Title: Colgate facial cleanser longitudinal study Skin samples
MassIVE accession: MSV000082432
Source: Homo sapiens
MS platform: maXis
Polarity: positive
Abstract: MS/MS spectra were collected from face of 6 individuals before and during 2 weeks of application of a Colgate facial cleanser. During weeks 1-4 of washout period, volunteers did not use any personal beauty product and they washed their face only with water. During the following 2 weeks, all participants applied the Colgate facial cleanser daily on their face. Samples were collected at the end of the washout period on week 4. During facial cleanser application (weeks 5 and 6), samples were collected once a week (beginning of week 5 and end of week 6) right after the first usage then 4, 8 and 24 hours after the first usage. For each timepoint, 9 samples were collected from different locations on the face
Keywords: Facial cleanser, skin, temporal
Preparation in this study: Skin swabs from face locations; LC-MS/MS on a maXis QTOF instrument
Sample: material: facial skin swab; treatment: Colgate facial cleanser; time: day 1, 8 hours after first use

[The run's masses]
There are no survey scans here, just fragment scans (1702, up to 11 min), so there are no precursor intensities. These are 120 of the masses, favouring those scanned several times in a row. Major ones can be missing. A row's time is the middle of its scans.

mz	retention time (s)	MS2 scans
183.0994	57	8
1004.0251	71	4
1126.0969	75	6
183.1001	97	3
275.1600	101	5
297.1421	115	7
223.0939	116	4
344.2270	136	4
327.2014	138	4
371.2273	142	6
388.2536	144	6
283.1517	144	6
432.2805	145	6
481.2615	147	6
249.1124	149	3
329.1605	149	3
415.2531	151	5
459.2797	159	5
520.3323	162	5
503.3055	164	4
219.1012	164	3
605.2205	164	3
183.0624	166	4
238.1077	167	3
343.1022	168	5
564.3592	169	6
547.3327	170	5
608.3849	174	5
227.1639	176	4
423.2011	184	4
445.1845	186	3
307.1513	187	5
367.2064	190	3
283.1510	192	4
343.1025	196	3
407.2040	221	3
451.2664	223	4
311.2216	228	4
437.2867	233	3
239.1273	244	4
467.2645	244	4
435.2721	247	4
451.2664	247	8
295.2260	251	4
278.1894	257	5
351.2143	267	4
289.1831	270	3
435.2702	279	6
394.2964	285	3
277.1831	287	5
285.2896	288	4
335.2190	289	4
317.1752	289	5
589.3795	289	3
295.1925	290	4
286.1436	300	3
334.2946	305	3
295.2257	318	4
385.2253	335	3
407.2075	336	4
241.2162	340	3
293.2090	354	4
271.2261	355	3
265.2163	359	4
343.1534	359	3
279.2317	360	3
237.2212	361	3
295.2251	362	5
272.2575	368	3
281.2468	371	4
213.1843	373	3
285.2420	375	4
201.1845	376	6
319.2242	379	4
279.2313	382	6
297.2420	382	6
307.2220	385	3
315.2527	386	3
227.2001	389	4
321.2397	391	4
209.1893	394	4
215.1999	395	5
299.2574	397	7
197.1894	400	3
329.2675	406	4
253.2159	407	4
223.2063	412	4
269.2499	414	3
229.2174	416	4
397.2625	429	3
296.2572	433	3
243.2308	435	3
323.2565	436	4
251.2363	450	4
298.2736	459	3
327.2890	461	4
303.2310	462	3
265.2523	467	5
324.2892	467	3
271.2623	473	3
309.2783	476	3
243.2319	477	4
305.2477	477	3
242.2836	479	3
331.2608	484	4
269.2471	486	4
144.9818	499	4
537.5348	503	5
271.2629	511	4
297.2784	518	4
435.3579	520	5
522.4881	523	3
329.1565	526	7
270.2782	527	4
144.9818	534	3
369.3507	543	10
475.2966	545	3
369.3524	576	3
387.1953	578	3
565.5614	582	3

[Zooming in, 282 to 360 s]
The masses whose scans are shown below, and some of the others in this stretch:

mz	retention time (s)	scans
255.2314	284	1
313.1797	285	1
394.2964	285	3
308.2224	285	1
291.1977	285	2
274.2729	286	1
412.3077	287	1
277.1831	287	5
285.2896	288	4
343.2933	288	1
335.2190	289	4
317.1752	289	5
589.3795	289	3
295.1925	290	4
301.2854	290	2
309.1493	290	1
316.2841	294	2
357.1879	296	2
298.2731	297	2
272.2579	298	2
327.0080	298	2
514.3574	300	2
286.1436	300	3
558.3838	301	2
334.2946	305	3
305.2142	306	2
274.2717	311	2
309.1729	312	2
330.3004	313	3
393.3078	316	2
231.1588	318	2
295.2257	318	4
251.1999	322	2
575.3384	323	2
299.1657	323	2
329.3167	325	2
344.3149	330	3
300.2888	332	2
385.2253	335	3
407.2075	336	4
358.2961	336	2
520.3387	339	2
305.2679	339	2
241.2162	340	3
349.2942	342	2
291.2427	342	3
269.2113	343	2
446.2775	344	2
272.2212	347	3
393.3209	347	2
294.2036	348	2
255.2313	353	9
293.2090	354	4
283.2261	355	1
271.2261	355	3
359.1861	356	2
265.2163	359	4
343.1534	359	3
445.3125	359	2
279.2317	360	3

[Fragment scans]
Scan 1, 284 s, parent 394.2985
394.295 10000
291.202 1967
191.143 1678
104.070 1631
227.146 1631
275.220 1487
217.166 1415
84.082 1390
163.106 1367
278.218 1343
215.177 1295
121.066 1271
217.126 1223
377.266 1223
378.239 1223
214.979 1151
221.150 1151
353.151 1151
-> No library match. No formula scored well. Small ions: 121.066 C8H9O+, 104.070 C4H10NO2+, 84.082 C5H10N+. Possible markers: 84.082 (lysine or pipecolate immonium).

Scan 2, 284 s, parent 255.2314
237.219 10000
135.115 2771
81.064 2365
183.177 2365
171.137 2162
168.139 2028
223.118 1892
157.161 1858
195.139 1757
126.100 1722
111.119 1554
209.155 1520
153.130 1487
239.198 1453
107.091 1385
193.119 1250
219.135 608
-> Ion C16H31O2+, likely [M+H]+ of C16H30O2; structure open. Much of the strong signal is not assigned to this ion.

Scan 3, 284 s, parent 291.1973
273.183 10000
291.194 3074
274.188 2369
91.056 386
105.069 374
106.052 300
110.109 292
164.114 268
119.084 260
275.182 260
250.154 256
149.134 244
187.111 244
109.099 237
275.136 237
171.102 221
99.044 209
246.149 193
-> Ion C18H27O3+, likely [M+H]+ of C18H26O3; structure open. A better scan would help confirm this. Estimated probability 0.70.
Fragment ions: m/z 273.183 C18H25O2+ loss of H2O | m/z 291.194 C18H27O3+ precursor

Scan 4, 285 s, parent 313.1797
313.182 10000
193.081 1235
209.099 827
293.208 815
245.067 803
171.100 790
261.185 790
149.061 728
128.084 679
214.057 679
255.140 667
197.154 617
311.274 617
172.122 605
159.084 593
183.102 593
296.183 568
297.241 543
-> Comes out with scan 3, and together they fit one molecule, C18H26O3, as [M+H]+ there and [M+Na]+ here. Without that clue: Ion formula probably C20H25O3+. A better scan would help confirm this.

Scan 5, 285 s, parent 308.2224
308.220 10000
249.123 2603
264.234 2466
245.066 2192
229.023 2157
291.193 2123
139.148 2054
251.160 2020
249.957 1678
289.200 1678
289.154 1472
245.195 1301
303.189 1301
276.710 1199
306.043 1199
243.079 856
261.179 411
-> Elutes with scan 3, and the two masses fit one molecule, C18H26O3, as [M+H]+ there and [M+NH4]+ here. So this ion is probably C18H30NO3+.

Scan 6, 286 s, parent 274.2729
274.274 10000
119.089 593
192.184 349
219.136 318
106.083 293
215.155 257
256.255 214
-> Ion formula probably C16H36NO2+. A better scan would help confirm this.

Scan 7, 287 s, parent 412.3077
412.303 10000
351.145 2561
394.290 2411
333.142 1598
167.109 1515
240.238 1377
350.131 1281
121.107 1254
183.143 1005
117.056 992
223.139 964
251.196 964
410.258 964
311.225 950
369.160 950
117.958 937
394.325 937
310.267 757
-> Ion formula probably C23H42NO5+. A better scan would help confirm this. Much of the strong signal is not assigned to this ion.

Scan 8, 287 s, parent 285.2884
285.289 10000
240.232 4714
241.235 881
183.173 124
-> Likely N-[3-(Dimethylamino)propyl]dodecanamide, CCCCCCCCCCCC(=O)NCCCN(C)C or a close isomer (C17H36N2O, [M+H]+). Estimated probability 0.90. Likely class: Fatty Acyls.
Fragment ions: m/z 240.232 C15H30NO+ loss of C2H7N | m/z 285.289 C17H37N2O+ precursor

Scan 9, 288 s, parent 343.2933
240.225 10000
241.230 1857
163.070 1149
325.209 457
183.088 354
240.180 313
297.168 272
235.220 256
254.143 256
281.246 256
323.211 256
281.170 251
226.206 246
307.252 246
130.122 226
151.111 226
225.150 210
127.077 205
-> The ion is C19H39N2O3+. A better scan would help confirm this. Much of the strong signal is not assigned to this ion.

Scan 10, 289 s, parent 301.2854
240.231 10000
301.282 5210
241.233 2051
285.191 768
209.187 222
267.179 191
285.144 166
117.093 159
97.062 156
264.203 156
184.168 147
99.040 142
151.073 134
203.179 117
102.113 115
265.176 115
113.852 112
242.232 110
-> Ion C17H37N2O2+, likely [M+H]+ of C17H36N2O2; structure open. A better scan would help confirm this. Estimated probability 0.88.
Fragment ions: m/z 240.231 C15H30NO+ loss of C2H7NO | m/z 301.282 C17H37N2O2+ precursor
Chance of each structure for C17H36N2O2 [M+H]+: lauramidopropyl dimethylamine oxide, CCCCCCCCCCCC(=O)NCCC[N+](C)(C)[O-]: 0.40 | not listed: 0.60

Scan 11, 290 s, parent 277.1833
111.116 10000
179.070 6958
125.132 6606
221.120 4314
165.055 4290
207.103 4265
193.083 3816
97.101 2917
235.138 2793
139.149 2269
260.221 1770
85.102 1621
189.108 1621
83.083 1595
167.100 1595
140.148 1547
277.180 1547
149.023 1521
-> The ion is C14H29O3S+.

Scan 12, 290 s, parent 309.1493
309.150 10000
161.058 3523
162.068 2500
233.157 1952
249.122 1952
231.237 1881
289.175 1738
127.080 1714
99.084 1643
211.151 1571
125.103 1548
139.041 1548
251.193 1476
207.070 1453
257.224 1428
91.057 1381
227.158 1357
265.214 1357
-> Ion formula probably C20H21O3+. A better scan would help confirm this. Much of the strong signal is not assigned to this ion.

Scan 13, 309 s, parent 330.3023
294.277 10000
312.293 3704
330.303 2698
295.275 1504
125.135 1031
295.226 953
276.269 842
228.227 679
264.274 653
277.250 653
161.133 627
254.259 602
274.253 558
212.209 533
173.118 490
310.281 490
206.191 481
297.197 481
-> Ion formula probably C19H40NO3+. A better scan would help confirm this. Estimated probability 0.89.
Fragment ions: m/z 161.133 C12H17+ | m/z 173.118 C9H17O3+ | m/z 276.269 C19H34N+ loss of 3 H2O | m/z 277.250 C19H33O+ loss of 2 H2O + NH3 | m/z 294.277 C19H36NO+ loss of 2 H2O | m/z 330.303 C19H40NO3+ precursor

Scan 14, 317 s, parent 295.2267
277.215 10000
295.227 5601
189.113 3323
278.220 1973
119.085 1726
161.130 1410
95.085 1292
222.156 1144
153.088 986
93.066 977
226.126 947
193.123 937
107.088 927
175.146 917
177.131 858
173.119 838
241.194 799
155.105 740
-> The ion is C18H31O3+. Estimated probability 0.99.
Fragment ions: m/z 95.085 C7H11+ | m/z 119.085 C9H11+ | m/z 193.123 C12H17O2+ | m/z 241.194 C18H25+ loss of 3 H2O | m/z 277.215 C18H29O2+ loss of H2O | m/z 295.227 C18H31O3+ precursor

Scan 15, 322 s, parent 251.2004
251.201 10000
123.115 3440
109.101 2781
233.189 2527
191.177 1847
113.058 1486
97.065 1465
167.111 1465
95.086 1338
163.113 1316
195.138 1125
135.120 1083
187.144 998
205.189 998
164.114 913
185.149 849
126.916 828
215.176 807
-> The ion is C16H27O2+. Estimated probability 0.99.
Fragment ions: m/z 95.086 C7H11+ | m/z 97.065 C6H9O+ | m/z 109.101 C8H13+ | m/z 113.058 C6H9O2+ | m/z 123.115 C9H15+ | m/z 195.138 C12H19O2+ loss of C4H8 | m/z 233.189 C16H25O+ loss of H2O | m/z 251.201 C16H27O2+ precursor

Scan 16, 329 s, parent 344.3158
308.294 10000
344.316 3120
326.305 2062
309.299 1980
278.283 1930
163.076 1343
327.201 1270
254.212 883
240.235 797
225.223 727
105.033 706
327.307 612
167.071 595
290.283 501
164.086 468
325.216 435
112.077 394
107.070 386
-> Ion C20H42NO3+, likely [M+H]+ of C20H41NO3; structure open. Estimated probability 0.91.
Fragment ions: m/z 278.283 C19H36N+ | m/z 290.283 C20H36N+ loss of 3 H2O | m/z 308.294 C20H38NO+ loss of 2 H2O | m/z 326.305 C20H40NO2+ loss of H2O | m/z 344.316 C20H42NO3+ precursor

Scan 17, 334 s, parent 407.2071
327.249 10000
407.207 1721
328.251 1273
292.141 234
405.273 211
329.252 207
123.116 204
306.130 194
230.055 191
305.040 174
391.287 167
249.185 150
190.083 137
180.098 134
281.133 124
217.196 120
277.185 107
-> Ion C17H36NaO7S+, likely [M+Na]+ of C17H36O7S; structure open. Estimated probability 0.93. Likely class: Organic sulfuric acids and derivatives.
Fragment ions: m/z 327.249 C17H36NaO4+ loss of SO3 | m/z 407.207 C17H36NaO7S+ precursor
Chance of each structure for C17H36O7S [M+Na]+: 2-[2-(2-undecoxyethoxy)ethoxy]ethyl hydrogen sulfate, CCCCCCCCCCCOCCOCCOCCOS(=O)(=O)O: 0.46 | not listed: 0.54

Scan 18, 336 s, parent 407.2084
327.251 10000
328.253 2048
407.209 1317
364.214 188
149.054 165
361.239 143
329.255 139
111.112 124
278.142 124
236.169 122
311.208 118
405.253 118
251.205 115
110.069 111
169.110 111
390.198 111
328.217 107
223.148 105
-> Ion C17H36NaO7S+, likely [M+Na]+ of C17H36O7S; structure open. Estimated probability 0.93.
Fragment ions: m/z 327.251 C17H36NaO4+ loss of SO3 | m/z 407.209 C17H36NaO7S+ precursor
Chance of each structure for C17H36O7S [M+Na]+: 2-[2-(2-undecoxyethoxy)ethoxy]ethyl hydrogen sulfate, CCCCCCCCCCCOCCOCCOCCOS(=O)(=O)O: 0.46 | not listed: 0.54

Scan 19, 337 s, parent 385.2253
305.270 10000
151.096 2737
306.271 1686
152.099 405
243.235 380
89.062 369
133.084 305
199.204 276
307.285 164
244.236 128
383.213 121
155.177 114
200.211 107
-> Elutes with scan 17, and together they fit one molecule, C17H36O7S, as [M+Na]+ there and [M+H]+ here. [M+H]+ of C17H36O7S; a weak lead is 2-[2-(2-undecoxyethoxy)ethoxy]ethyl hydrogen sulfate, CCCCCCCCCCCOCCOCCOCCOS(=O)(=O)O or something close to it. Estimated probability 0.62.
Fragment ions: m/z 151.096 C6H15O4+ | m/z 305.270 C17H37O4+ loss of SO3

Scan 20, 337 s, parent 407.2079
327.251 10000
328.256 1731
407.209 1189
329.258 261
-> Elutes with scan 19, and the two masses fit one molecule, C17H36O7S, as [M+H]+ there and [M+Na]+ here. So this ion is probably C17H36NaO7S+.
Fragment ions: m/z 327.251 C17H36NaO4+ loss of SO3 | m/z 407.209 C17H36NaO7S+ precursor
Chance of each structure for C17H36O7S [M+Na]+: 2-[2-(2-undecoxyethoxy)ethoxy]ethyl hydrogen sulfate, CCCCCCCCCCCOCCOCCOCCOS(=O)(=O)O: 0.46 | not listed: 0.54

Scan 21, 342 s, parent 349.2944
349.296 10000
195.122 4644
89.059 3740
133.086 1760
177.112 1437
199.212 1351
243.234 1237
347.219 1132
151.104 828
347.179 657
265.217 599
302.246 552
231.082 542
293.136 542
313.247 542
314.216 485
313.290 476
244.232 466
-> Ion C19H41O5+, likely [M+H]+ of C19H40O5; structure open. Estimated probability 0.95.
Fragment ions: m/z 195.122 C8H19O5+ | m/z 243.234 C15H31O2+ | m/z 265.217 C17H29O2+ | m/z 349.296 C19H41O5+ precursor
Chance of each structure for C19H40O5 [M+H]+: 2-[2-[2-(2-undecoxyethoxy)ethoxy]ethoxy]ethanol, CCCCCCCCCCCOCCOCCOCCOCCO: 0.38 | 2-[2-[2-[2-(3-methyldecoxy)ethoxy]ethoxy]ethoxy]ethanol, CCCCCCCC(C)CCOCCOCCOCCOCCO: 0.05 | 2-[2-[2-[2-(2-methyldecoxy)ethoxy]ethoxy]ethoxy]ethanol, CCCCCCCCC(C)COCCOCCOCCOCCO: 0.05 | 2-[2-[2-[2-(7-methyldecoxy)ethoxy]ethoxy]ethoxy]ethanol, CCCC(C)CCCCCCOCCOCCOCCOCCO: 0.05 | 2-[2-[2-[2-(4-methyldecoxy)ethoxy]ethoxy]ethoxy]ethanol, CCCCCCC(C)CCCOCCOCCOCCOCCO: 0.04 | not listed: 0.43

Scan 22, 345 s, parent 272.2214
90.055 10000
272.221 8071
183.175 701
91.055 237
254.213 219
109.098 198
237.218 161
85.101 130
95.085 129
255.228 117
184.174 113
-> The ion is C15H30NO3+. Estimated probability 1.00.
Fragment ions: m/z 90.055 C3H8NO2+ | m/z 183.175 C12H23O+ loss of C3H7NO2 | m/z 272.221 C15H30NO3+ precursor

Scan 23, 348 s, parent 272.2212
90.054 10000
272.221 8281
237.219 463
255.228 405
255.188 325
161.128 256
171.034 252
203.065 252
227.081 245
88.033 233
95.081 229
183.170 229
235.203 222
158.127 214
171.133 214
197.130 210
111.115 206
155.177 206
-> Ion C15H30NO3+, likely [M+H]+ of C15H29NO3; structure open. Estimated probability 0.92. Likely class: Carboxylic acids and derivatives.
Fragment ions: m/z 90.054 C3H8NO2+ | m/z 272.221 C15H30NO3+ precursor
Chance of each structure for C15H29NO3 [M+H]+: N-Dodecanoyl-N-methylglycine, CCCCCCCCCCCC(=O)N(C)CC(=O)O: 0.10 | 2-(dodecanoylamino)propanoic acid, CCCCCCCCCCCC(=O)NC(C)C(=O)O: 0.10 | not listed: 0.80

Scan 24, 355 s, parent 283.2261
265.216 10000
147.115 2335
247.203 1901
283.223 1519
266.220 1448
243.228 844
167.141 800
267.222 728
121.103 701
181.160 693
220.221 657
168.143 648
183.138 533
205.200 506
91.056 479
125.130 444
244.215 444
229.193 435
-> Ion C17H31O3+, likely [M+H]+ of C17H30O3; structure open. Estimated probability 0.72.
Fragment ions: m/z 181.160 C12H21O+ | m/z 183.138 C11H19O2+ | m/z 229.193 C17H25+ loss of 3 H2O | m/z 265.216 C17H29O2+ loss of H2O
Chance of each structure for C17H30O3 [M+H]+: Simplexolide E, CCCCC(C)CC(=CC1(CC)OC(=O)CC1O)CC: 0.06 | not listed: 0.94

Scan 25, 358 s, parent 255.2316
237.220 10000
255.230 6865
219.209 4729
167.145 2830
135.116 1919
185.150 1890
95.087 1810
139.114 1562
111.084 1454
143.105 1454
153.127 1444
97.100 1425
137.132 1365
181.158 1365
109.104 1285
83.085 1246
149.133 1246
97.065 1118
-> The ion is C16H31O2+. Estimated probability 1.00.
Fragment ions: m/z 83.085 C6H11+ | m/z 97.065 C6H9O+ | m/z 135.116 C10H15+ | m/z 137.132 C10H17+ | m/z 153.127 C10H17O+ | m/z 181.158 C12H21O+ loss of C4H10O | m/z 219.209 C16H27+ loss of 2 H2O | m/z 237.220 C16H29O+ loss of H2O | m/z 255.230 C16H31O2+ precursor

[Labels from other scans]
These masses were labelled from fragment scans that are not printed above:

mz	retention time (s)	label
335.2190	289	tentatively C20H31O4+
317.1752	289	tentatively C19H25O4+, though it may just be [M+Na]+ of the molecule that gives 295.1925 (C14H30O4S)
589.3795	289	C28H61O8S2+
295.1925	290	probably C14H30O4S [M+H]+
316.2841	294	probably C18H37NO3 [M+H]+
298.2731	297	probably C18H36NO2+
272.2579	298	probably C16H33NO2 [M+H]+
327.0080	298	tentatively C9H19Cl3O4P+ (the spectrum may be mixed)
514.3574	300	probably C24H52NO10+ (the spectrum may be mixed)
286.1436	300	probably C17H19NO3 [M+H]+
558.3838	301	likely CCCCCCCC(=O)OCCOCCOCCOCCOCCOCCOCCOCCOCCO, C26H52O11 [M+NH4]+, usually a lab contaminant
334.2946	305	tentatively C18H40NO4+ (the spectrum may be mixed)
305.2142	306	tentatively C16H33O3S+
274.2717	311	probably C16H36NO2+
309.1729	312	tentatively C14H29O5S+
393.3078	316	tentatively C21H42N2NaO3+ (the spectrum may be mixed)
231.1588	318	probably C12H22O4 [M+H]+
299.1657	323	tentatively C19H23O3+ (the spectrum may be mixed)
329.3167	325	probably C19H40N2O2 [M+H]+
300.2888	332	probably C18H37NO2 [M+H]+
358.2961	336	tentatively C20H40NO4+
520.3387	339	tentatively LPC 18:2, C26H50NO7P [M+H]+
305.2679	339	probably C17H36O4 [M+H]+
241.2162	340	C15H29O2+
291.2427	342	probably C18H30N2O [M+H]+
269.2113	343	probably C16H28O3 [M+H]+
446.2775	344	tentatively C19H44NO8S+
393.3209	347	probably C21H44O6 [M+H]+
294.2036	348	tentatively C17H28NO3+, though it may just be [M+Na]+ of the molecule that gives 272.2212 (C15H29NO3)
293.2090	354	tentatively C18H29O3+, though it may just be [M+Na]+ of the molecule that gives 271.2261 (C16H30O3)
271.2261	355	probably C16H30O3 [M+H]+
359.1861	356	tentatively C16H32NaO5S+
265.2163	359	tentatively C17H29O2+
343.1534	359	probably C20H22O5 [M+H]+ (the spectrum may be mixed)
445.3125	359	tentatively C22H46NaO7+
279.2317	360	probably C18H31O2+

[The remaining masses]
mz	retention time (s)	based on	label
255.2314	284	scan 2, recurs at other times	probably C16H30O2 [M+H]+ (the spectrum may be mixed) (perhaps background, or a peak's tail)
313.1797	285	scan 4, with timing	tentatively C20H25O3+, though it may just be [M+Na]+ of the molecule that gives 291.1977 (C18H26O3)
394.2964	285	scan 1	unknown
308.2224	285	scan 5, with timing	probably [M+NH4]+ of the molecule that gives 291.1977 (C18H26O3)
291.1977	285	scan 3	probably C18H26O3 [M+H]+
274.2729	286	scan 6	tentatively C16H36NO2+
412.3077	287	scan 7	tentatively C23H42NO5+ (the spectrum may be mixed)
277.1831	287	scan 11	probably C14H29O3S+
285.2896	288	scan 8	likely N-[3-(Dimethylamino)propyl]dodecanamide or an isomer, C17H36N2O [M+H]+, usually a lab contaminant
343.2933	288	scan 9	probably C19H39N2O3+ (the spectrum may be mixed)
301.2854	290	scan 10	probably C17H36N2O2 [M+H]+
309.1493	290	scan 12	tentatively C20H21O3+ (the spectrum may be mixed)
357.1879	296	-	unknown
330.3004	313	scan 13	tentatively C19H40NO3+
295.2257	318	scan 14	C18H31O3+
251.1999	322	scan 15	C16H27O2+
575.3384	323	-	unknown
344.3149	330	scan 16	probably C20H41NO3 [M+H]+
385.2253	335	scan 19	tentatively 2-[2-(2-undecoxyethoxy)ethoxy]ethyl hydrogen sulfate or an isomer, C17H36O7S [M+H]+, usually a lab contaminant
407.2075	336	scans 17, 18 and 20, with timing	probably [M+Na]+ of the molecule that gives 385.2253 (C17H36O7S), usually a lab contaminant
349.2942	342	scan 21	probably C19H40O5 [M+H]+
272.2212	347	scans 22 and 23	probably C15H29NO3 [M+H]+
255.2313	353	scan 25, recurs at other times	C16H31O2+ (perhaps background, or a peak's tail)
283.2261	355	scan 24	probably C17H30O3 [M+H]+

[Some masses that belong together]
- At 285 s, 2 masses probably come from one molecule, C18H26O3: 291.1977 [M+H]+ and 308.2224 [M+NH4]+.
- At 335 s, 2 masses probably come from one molecule, tentatively 2-[2-(2-undecoxyethoxy)ethoxy]ethyl hydrogen sulfate or an isomer (C17H36O7S), usually a lab contaminant: 385.2253 [M+H]+ and 407.2075 [M+Na]+.